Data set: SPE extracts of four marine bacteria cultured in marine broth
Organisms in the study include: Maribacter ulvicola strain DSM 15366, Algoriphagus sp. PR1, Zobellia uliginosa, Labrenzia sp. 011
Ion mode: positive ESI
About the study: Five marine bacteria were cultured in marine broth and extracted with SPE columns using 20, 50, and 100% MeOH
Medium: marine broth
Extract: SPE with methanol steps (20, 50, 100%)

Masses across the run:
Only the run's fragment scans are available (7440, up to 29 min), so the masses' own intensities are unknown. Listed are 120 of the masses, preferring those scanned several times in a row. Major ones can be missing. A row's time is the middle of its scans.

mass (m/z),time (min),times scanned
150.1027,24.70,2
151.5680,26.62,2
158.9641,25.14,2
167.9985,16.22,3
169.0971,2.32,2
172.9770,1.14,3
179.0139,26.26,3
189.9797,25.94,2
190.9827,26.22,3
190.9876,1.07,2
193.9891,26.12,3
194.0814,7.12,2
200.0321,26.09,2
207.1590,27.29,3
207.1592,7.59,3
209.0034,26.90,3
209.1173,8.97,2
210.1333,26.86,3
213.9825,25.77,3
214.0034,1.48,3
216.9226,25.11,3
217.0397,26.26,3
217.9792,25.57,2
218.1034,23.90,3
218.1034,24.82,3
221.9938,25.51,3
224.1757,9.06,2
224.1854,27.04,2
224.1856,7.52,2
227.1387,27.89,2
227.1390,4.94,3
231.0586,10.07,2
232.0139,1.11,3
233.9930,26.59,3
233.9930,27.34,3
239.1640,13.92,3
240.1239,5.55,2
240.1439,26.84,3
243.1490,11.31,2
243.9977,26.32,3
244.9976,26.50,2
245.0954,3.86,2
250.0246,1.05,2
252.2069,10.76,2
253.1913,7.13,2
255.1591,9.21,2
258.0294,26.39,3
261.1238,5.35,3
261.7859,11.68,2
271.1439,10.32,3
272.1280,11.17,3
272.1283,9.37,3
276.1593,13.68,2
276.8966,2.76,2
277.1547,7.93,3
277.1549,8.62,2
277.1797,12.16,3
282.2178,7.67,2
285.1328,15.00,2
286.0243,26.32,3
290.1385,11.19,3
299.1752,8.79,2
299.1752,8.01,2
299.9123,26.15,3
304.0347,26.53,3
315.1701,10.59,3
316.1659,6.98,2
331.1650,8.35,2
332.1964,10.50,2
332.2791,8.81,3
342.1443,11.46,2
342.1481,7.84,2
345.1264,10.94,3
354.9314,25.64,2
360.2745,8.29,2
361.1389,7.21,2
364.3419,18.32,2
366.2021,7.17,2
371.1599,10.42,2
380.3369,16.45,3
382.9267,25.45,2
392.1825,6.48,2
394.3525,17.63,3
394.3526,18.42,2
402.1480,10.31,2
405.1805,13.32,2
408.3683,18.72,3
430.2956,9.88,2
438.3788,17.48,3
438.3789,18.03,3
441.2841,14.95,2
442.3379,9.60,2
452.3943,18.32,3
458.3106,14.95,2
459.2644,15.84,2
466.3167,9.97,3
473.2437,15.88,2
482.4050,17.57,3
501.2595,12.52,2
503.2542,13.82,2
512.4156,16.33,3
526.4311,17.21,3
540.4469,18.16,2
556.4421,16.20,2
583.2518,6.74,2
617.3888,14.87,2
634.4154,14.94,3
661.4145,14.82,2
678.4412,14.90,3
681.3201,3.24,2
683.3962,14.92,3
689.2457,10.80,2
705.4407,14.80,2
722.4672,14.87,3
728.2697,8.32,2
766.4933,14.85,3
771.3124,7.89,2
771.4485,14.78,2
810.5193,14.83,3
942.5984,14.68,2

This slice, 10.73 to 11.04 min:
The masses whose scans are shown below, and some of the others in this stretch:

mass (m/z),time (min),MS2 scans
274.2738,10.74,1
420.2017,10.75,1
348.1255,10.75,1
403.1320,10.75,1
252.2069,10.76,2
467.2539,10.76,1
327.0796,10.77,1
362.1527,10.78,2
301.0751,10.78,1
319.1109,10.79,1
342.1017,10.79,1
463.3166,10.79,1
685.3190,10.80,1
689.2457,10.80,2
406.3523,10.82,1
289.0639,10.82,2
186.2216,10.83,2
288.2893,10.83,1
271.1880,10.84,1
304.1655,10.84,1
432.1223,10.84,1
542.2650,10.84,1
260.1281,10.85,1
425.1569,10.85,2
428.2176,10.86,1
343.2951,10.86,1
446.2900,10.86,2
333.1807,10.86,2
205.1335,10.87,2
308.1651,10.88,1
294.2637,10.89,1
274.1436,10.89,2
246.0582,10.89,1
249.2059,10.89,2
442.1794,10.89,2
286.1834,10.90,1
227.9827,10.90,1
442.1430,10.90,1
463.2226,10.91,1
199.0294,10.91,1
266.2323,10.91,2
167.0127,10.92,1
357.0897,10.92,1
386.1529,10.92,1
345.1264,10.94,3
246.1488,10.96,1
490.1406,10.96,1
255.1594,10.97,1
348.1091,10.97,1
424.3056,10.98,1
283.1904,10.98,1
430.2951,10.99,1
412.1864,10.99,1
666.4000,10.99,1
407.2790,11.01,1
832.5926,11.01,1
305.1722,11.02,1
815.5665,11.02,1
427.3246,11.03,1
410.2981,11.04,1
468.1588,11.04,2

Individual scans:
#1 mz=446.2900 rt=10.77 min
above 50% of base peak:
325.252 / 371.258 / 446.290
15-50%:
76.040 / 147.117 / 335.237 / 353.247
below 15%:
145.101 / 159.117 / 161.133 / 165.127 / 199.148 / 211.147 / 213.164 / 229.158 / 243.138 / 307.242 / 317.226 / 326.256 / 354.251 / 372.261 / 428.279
Composition C26H40NO5+; not identified further.
Fragment ions: 446.290: C26H40NO5+ precursor | 428.279: C26H38NO4+ (loss of H2O) | 371.258: C24H35O3+ (loss of C2H5NO2) | 353.247: C24H33O2+ (loss of C2H7NO3) | 335.237: C24H31O+ | 325.252: C23H33O+ (loss of C3H7NO4) | 307.242: C23H31+ (loss of C3H9NO5) | 213.164: C16H21+ | 211.147: C16H19+ | 199.148: C15H19+ | 165.127: C11H17O+ | 161.133: C12H17+ | 159.117: C12H15+ | 147.117: C11H15+ | 145.101: C11H13+ | 76.040: C2H6NO2+

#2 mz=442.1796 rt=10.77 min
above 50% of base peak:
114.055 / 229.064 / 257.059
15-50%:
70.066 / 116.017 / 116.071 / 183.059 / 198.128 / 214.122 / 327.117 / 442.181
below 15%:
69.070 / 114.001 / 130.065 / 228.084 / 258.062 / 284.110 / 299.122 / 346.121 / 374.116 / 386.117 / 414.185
C23H28N3O4S+; most likely C23H27N3O4S as [M+H]+. No structure assigned.
Fragment ions: 442.181: C23H28N3O4S+ precursor | 414.185: C22H28N3O3S+ (loss of CO) | 386.117: C19H20N3O4S+ (loss of C4H8) | 374.116: C18H20N3O4S+ (loss of C5H8) | 346.121: C17H20N3O3S+ (loss of C6H8O) | 327.117: C18H19N2O2S+ (loss of C5H9NO2) | 299.122: C17H19N2OS+ (loss of C6H9NO3) | 284.110: C17H18NOS+ (loss of C6H10N2O3) | 257.059: C10H13N2O4S+ (loss of C13H15N) | 228.084: C14H14NS+ | 214.122: C14H16NO+ | 198.128: C14H16N+ | 183.059: C8H11N2OS+ | 130.065: C9H8N+ | 116.071: C5H10NO2+ | 116.017: C4H6NOS+ | 114.055: C5H8NO2+ | 114.001: C4H4NOS+ | 70.066: C4H8N+ | 69.070: C5H9+

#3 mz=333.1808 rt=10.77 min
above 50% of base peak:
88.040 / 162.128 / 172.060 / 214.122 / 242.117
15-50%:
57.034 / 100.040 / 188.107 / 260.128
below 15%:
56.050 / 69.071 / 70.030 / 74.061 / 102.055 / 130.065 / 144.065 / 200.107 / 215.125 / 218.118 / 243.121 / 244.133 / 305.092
C18H25N2O4+; most likely C18H24N2O4 as [M+H]+. No structure assigned.
Fragment ions: 260.128: C15H18NO3+ (loss of C3H7NO) | 242.117: C15H16NO2+ (loss of C3H9NO2) | 218.118: C13H16NO2+ (loss of C5H9NO2) | 214.122: C14H16NO+ (loss of C4H9NO3) | 200.107: C13H14NO+ (loss of C5H11NO3) | 188.107: C12H14NO+ (loss of C6H11NO3) | 172.060: C7H10NO4+ (loss of C11H15N) | 162.128: C11H16N+ (loss of C7H9NO4) | 144.065: C6H10NO3+ (loss of C12H15NO) | 130.065: C9H8N+ | 102.055: C4H8NO2+ | 100.040: C4H6NO2+ | 88.040: C3H6NO2+ | 74.061: C3H8NO+ | 70.030: C3H4NO+ | 69.071: C5H9+ | 57.034: C3H5O+ | 56.050: C3H6N+

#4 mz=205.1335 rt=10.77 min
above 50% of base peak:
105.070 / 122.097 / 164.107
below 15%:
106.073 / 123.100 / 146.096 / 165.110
Composition C12H17N2O+; not identified further.
Fragment ions: 164.107: C10H14NO+ (loss of C2H3N) | 122.097: C8H12N+ (loss of C4H5NO) | 105.070: C8H9+ (loss of C4H8N2O)

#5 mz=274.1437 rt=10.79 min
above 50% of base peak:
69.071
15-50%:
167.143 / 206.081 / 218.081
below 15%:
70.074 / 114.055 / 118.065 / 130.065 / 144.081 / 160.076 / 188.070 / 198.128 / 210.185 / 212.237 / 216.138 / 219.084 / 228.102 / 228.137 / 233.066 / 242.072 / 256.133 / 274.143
C16H20NO3+; most likely C16H19NO3 as [M+H]+. No structure assigned. Class: Indoles and derivatives.
Structure candidates for C16H19NO3 [M+H]+, most likely first: CC(C)=CCc1ccc2c(CC(O)C(=O)O)c[nH]c2c1 (in silico) 0.11 | not listed 0.89
Fragment ions: 274.143: C16H20NO3+ precursor | 218.081: C12H12NO3+ (loss of C4H8) | 206.081: C11H12NO3+ (loss of C5H8) | 198.128: C14H16N+ (loss of C2H4O3) | 188.070: C11H10NO2+ (loss of C5H10O) | 160.076: C10H10NO+ (loss of C6H10O2) | 114.055: C5H8NO2+ (loss of C11H12O) | 69.071: C5H9+

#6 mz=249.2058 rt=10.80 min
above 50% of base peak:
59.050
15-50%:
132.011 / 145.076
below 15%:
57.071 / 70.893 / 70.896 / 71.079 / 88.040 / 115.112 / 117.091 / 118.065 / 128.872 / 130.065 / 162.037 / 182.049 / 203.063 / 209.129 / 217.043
C13H29O4+; most likely C13H28O4 as [M+H]+. No structure assigned. Class: Organooxygen compounds.
Fragment ions: 115.112: C7H15O+ (loss of C6H14O3) | 59.050: C3H7O+ (loss of C10H22O3) | 57.071: C4H9+ (loss of C9H20O4)

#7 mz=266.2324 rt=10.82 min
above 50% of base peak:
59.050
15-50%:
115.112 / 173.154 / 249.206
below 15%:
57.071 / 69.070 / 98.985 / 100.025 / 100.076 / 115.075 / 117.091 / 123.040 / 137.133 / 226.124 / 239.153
Appears at about the same time as scan 6, and together they fit one molecule, C13H28O4, as [M+H]+ there and [M+NH4]+ here. Tentatively Tri(propylene glycol) butyl ether, CCCCOCC(C)OCC(C)OCC(C)O or a related isomer (C13H28O4, [M+NH4]+). Class: Organooxygen compounds.
Structure candidates for C13H28O4 [M+NH4]+, most likely first: Tri(propylene glycol) butyl ether, CCCCOCC(C)OCC(C)OCC(C)O 0.37 | 3-[3-(3-butoxypropoxy)propoxy]propan-1-ol, CCCCOCCCOCCCOCCCO 0.14 | not listed 0.49
Fragment ions: 249.206: C13H29O4+ (loss of NH3) | 173.154: C10H21O2+ | 117.091: C6H13O2+ | 115.112: C7H15O+ | 59.050: C3H7O+ | 57.071: C4H9+

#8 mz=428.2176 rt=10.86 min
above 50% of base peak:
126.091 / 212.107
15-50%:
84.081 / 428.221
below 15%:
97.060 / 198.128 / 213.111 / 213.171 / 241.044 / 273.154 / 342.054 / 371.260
Best ion formula, uncertain: C23H30N3O5+.
Fragment ions: 428.221: C23H30N3O5+ precursor | 212.107: C14H14NO+ | 198.128: C14H16N+ | 126.091: C7H12NO+ | 84.081: C5H10N+

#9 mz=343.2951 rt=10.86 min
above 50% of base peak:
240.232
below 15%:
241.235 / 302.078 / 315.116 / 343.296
Composition C19H39N2O3+; not identified further.
Fragment ions: 343.296: C19H39N2O3+ precursor | 240.232: C15H30NO+ (loss of C4H9NO2)

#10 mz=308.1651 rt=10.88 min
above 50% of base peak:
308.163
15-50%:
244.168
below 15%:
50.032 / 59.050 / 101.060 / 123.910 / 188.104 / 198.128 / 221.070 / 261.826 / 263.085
By mass alone: 101.060 C5H9O2+, 59.050 C3H7O+.

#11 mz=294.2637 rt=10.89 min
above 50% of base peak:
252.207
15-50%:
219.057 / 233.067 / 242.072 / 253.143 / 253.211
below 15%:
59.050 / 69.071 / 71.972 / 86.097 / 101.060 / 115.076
By mass alone: 86.097 C5H12N+, 69.071 C5H9+, 59.050 C3H7O+.

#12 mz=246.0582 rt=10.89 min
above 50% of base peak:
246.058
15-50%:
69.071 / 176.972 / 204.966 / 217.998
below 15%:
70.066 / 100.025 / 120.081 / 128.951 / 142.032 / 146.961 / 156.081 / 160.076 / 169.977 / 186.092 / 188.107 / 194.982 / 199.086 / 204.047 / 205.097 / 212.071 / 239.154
Losses from the precursor: H2S to 212.071, C2H2O to 204.047. By mass alone: 156.081 C11H10N+, 120.081 C8H10N+.

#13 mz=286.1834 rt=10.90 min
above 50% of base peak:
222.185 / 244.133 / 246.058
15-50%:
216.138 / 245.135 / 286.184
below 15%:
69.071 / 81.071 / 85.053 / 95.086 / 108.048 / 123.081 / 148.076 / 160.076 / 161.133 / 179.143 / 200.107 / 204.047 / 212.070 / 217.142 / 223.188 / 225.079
By mass alone: 123.081 C8H11O+, 95.086 C7H11+, 69.071 C5H9+.

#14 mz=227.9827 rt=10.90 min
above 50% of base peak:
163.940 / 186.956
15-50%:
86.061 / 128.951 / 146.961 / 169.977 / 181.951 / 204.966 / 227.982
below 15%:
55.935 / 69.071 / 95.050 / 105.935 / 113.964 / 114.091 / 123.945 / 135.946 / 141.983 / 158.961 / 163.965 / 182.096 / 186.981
Likely inorganic or metal-containing ion.

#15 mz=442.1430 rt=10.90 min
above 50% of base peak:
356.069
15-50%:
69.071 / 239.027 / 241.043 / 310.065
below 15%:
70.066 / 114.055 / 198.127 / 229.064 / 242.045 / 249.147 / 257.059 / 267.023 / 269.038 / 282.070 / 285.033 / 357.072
Ranked ion formulas (unconfirmed): C22H24N3O5S+ 0.42. By mass alone: 114.055 C5H8NO2+, 69.071 C5H9+.

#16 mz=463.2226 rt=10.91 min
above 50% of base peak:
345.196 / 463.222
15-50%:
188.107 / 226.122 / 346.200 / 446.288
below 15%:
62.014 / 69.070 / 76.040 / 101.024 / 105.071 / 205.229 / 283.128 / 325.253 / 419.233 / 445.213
Ranked ion formulas (unconfirmed): C27H31N2O5+ 0.75; C19H35N4O7S+ 0.09. Top candidate: [M+H]+ of C27H30N2O5. Under C27H31N2O5+: peaks explained: 445.213 C27H29N2O4+, 419.233 C26H31N2O3+, 345.196 C23H25N2O+, 226.122 C15H16NO+, 188.107 C12H14NO+, 105.071 C8H9+, 76.040 C2H6NO2+.

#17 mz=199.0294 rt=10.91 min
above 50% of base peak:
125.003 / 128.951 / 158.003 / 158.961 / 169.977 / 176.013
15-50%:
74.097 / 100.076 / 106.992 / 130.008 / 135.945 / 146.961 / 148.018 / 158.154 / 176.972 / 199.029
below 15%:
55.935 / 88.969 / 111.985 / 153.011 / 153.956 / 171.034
Probably not a sample metabolite as such: iron adduct ion, FeC7H13NO2+.

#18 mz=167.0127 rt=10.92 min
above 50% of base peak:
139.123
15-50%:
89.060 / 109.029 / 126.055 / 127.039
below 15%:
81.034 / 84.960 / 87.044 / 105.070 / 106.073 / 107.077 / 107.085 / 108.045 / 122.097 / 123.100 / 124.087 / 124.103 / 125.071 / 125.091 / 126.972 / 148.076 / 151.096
No confident match or formula.

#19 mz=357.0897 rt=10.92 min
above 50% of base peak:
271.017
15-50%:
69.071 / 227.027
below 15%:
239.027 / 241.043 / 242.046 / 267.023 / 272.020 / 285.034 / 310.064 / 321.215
Ranked ion formulas (unconfirmed): C18H17N2O4S+ 0.54. Top candidate: [M+H]+ of C18H16N2O4S. Under C18H17N2O4S+: fragment formulas: 271.017 C13H7N2O3S+, 241.043 C13H9N2OS+, 239.027 C13H7N2OS+, 227.027 C12H7N2OS+, 69.071 C5H9+.

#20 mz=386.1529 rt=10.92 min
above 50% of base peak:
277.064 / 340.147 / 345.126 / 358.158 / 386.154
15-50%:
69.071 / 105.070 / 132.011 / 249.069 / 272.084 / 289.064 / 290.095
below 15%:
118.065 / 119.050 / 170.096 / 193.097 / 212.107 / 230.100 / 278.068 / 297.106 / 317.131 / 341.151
Best ion formula, uncertain: C20H24N3O3S+.
Fragment ions: 386.154: C20H24N3O3S+ precursor | 358.158: C19H24N3O2S+ (loss of CO) | 345.126: C18H21N2O3S+ (loss of C2H3N) | 340.147: C19H22N3OS+ (loss of CH2O2) | 317.131: C17H21N2O2S+ (loss of C3H3NO) | 297.106: C17H17N2OS+ (loss of C3H7NO2) | 290.095: C14H16N3O2S+ (loss of C6H8O) | 289.064: C14H13N2O3S+ (loss of C6H11N) | 277.064: C13H13N2O3S+ (loss of C7H11N) | 272.084: C14H14N3OS+ (loss of C6H10O2) | 249.069: C12H13N2O2S+ (loss of C8H11NO) | 230.100: C14H16NS+ (loss of C6H8N2O3) | 193.097: C10H13N2O2+ (loss of C10H11NOS) | 170.096: C12H12N+ | 132.011: C4H6NO2S+ | 119.050: C8H7O+ | 118.065: C8H8N+ | 105.070: C8H9+ | 69.071: C5H9+

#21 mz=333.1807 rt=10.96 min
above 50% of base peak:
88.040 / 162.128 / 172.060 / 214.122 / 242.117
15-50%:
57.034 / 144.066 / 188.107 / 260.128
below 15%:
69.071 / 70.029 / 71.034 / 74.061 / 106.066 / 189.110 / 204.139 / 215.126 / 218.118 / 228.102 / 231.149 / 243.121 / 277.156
C18H25N2O4+; most likely C18H24N2O4 as [M+H]+. No structure assigned.
Fragment ions: 260.128: C15H18NO3+ (loss of C3H7NO) | 242.117: C15H16NO2+ (loss of C3H9NO2) | 231.149: C14H19N2O+ (loss of C4H6O3) | 228.102: C14H14NO2+ (loss of C4H11NO2) | 218.118: C13H16NO2+ (loss of C5H9NO2) | 214.122: C14H16NO+ (loss of C4H9NO3) | 204.139: C13H18NO+ (loss of C5H7NO3) | 188.107: C12H14NO+ (loss of C6H11NO3) | 172.060: C7H10NO4+ (loss of C11H15N) | 162.128: C11H16N+ (loss of C7H9NO4) | 144.066: C6H10NO3+ (loss of C12H15NO) | 106.066: C7H8N+ | 88.040: C3H6NO2+ | 74.061: C3H8NO+ | 70.029: C3H4NO+ | 69.071: C5H9+ | 57.034: C3H5O+

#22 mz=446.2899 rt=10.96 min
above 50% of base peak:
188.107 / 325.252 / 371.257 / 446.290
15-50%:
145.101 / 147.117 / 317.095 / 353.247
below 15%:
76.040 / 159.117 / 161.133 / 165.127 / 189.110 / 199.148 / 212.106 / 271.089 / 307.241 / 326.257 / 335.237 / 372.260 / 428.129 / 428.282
Composition C26H40NO5+; not identified further. Class: Steroids and steroid derivatives.
Fragment ions: 446.290: C26H40NO5+ precursor | 371.257: C24H35O3+ (loss of C2H5NO2) | 353.247: C24H33O2+ (loss of C2H7NO3) | 335.237: C24H31O+ | 325.252: C23H33O+ (loss of C3H7NO4) | 307.241: C23H31+ (loss of C3H9NO5) | 212.106: C14H14NO+ | 199.148: C15H19+ | 188.107: C12H14NO+ | 165.127: C11H17O+ | 161.133: C12H17+ | 159.117: C12H15+ | 147.117: C11H15+ | 145.101: C11H13+ | 76.040: C2H6NO2+

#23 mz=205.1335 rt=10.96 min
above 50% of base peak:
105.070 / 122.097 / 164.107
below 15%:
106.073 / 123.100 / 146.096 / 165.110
Composition C12H17N2O+; not identified further.
Fragment ions: 164.107: C10H14NO+ (loss of C2H3N) | 122.097: C8H12N+ (loss of C4H5NO) | 105.070: C8H9+ (loss of C4H8N2O)

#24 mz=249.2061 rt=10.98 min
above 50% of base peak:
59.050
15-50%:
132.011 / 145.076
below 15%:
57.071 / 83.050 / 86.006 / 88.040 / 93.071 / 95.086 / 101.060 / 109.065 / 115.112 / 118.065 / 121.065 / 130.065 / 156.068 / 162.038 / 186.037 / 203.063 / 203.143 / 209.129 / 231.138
Comes out with scan 7, and the two masses fit one molecule, C13H28O4, as [M+NH4]+ there and [M+H]+ here. So this ion is probably C13H29O4+.
Fragment ions: 115.112: C7H15O+ (loss of C6H14O3) | 93.071: C7H9+ | 83.050: C5H7O+ | 59.050: C3H7O+ (loss of C10H22O3) | 57.071: C4H9+ (loss of C9H20O4)

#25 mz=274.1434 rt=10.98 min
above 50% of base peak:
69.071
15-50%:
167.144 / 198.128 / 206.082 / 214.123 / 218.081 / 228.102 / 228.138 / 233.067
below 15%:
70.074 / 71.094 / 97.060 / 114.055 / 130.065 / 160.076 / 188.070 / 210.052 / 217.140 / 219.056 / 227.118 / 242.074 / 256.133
C16H20NO3+; most likely C16H19NO3 as [M+H]+. No structure assigned.
Structure candidates for C16H19NO3 [M+H]+, most likely first: CC(C)=CCc1ccc2c(CC(O)C(=O)O)c[nH]c2c1 (in silico) 0.11 | not listed 0.89
Fragment ions: 256.133: C16H18NO2+ (loss of H2O) | 228.138: C15H18NO+ (loss of CH2O2) | 228.102: C14H14NO2+ (loss of C2H6O) | 218.081: C12H12NO3+ (loss of C4H8) | 214.123: C14H16NO+ (loss of C2H4O2) | 206.082: C11H12NO3+ (loss of C5H8) | 198.128: C14H16N+ (loss of C2H4O3) | 188.070: C11H10NO2+ (loss of C5H10O) | 160.076: C10H10NO+ (loss of C6H10O2) | 130.065: C9H8N+ (loss of C7H12O3) | 114.055: C5H8NO2+ (loss of C11H12O) | 69.071: C5H9+

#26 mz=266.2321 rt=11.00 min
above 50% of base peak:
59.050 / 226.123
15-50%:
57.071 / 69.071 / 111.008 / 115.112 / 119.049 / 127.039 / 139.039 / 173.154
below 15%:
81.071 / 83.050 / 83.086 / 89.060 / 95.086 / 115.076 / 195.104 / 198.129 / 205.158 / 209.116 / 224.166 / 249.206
This mass peaks at the same time as that of scan 6, and the two masses fit one molecule, C13H28O4, as [M+H]+ there and [M+NH4]+ here. So this ion is probably C13H32NO4+.
Fragment ions: 249.206: C13H29O4+ (loss of NH3) | 173.154: C10H21O2+ | 115.112: C7H15O+ | 115.076: C6H11O2+ | 95.086: C7H11+ | 89.060: C4H9O2+ | 83.086: C6H11+ | 83.050: C5H7O+ | 81.071: C6H9+ | 69.071: C5H9+ | 59.050: C3H7O+ | 57.071: C4H9+

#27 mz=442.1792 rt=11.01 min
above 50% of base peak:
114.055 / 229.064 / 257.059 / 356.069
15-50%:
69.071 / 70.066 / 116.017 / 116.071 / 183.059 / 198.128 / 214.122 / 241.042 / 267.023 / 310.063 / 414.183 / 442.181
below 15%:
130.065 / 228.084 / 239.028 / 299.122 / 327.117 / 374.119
C23H28N3O4S+; most likely C23H27N3O4S as [M+H]+. No structure assigned.
Fragment ions: 442.181: C23H28N3O4S+ precursor | 414.183: C22H28N3O3S+ (loss of CO) | 374.119: C18H20N3O4S+ (loss of C5H8) | 356.069: C17H14N3O4S+ (loss of C6H14) | 327.117: C18H19N2O2S+ (loss of C5H9NO2) | 310.063: C16H12N3O2S+ (loss of C7H16O2) | 299.122: C17H19N2OS+ (loss of C6H9NO3) | 257.059: C10H13N2O4S+ (loss of C13H15N) | 241.042: C13H9N2OS+ | 239.028: C13H7N2OS+ | 228.084: C14H14NS+ | 214.122: C14H16NO+ | 198.128: C14H16N+ | 183.059: C8H11N2OS+ | 130.065: C9H8N+ | 116.071: C5H10NO2+ | 116.017: C4H6NOS+ | 114.055: C5H8NO2+ | 70.066: C4H8N+ | 69.071: C5H9+

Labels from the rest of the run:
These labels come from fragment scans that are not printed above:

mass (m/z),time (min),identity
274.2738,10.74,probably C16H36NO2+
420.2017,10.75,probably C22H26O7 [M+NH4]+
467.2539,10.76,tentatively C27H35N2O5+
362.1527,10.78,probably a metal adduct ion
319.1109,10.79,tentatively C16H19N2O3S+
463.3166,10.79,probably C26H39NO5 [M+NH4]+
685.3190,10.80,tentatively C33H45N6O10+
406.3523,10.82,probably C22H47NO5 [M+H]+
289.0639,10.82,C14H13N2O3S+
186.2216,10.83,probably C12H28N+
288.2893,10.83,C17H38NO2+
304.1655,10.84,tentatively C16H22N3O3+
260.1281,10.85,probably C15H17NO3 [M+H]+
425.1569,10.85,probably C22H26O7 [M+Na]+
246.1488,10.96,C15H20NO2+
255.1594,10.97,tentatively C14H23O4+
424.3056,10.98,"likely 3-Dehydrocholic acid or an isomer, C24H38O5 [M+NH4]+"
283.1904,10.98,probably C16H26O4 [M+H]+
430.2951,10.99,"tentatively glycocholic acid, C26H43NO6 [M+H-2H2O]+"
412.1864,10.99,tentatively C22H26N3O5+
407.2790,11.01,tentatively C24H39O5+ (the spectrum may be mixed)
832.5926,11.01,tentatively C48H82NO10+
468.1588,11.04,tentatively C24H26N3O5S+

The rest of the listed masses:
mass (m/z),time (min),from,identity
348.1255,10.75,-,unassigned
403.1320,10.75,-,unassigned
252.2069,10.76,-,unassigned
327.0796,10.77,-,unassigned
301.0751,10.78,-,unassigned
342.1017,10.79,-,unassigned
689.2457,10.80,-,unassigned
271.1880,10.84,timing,"probably [M+Na]+ of the molecule that gives 266.2323 (tentatively Tri(propylene glycol) butyl ether or an isomer), usually a lab contaminant"
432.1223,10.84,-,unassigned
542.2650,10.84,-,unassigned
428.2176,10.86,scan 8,tentatively C23H30N3O5+
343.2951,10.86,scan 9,C19H39N2O3+
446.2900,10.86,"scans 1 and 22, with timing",probably [M+H]+ of the molecule that gives 463.3166 (C26H39NO5)
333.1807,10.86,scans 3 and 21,probably C18H24N2O4 [M+H]+
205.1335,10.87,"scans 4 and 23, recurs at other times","C12H17N2O+ (perhaps background, or a peak's tail)"
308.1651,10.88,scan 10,unassigned
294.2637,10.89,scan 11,unassigned
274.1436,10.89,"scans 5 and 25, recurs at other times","probably C16H19NO3 [M+H]+ (perhaps background, or a peak's tail)"
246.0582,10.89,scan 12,unassigned
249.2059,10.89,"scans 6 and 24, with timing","probably [M+H]+ of the molecule that gives 266.2323 (tentatively Tri(propylene glycol) butyl ether or an isomer), usually a lab contaminant"
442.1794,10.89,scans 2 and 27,probably C23H27N3O4S [M+H]+
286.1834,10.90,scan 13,unassigned
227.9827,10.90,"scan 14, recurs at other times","probably an inorganic or metal-containing ion (perhaps background, or a peak's tail)"
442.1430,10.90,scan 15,unassigned
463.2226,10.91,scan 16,unassigned
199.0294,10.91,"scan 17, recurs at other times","probably an iron adduct ion (perhaps background, or a peak's tail)"
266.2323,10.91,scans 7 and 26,"tentatively Tri(propylene glycol) butyl ether or an isomer, C13H28O4 [M+NH4]+, usually a lab contaminant"
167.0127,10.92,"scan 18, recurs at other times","unassigned (perhaps background, or a peak's tail)"
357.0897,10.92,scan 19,unassigned
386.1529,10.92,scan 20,tentatively C20H24N3O3S+
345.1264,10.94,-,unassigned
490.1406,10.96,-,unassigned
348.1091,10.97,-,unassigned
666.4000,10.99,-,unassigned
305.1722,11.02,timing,probably [M+Na]+ of the molecule that gives 283.1904 (C16H26O4)
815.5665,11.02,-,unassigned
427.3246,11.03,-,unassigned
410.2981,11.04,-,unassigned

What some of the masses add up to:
- At 10.79 min, 2 masses probably come from one molecule, C26H39NO5: 463.3166 [M+NH4]+ and 446.2900 [M+H]+.
- At 10.91 min, 3 masses probably come from one molecule, tentatively Tri(propylene glycol) butyl ether or an isomer (C13H28O4), usually a lab contaminant: 266.2323 [M+NH4]+, 249.2059 [M+H]+ and 271.1880 [M+Na]+.
- At 10.98 min, 2 masses probably come from one molecule, C16H26O4: 283.1904 [M+H]+ and 305.1722 [M+Na]+.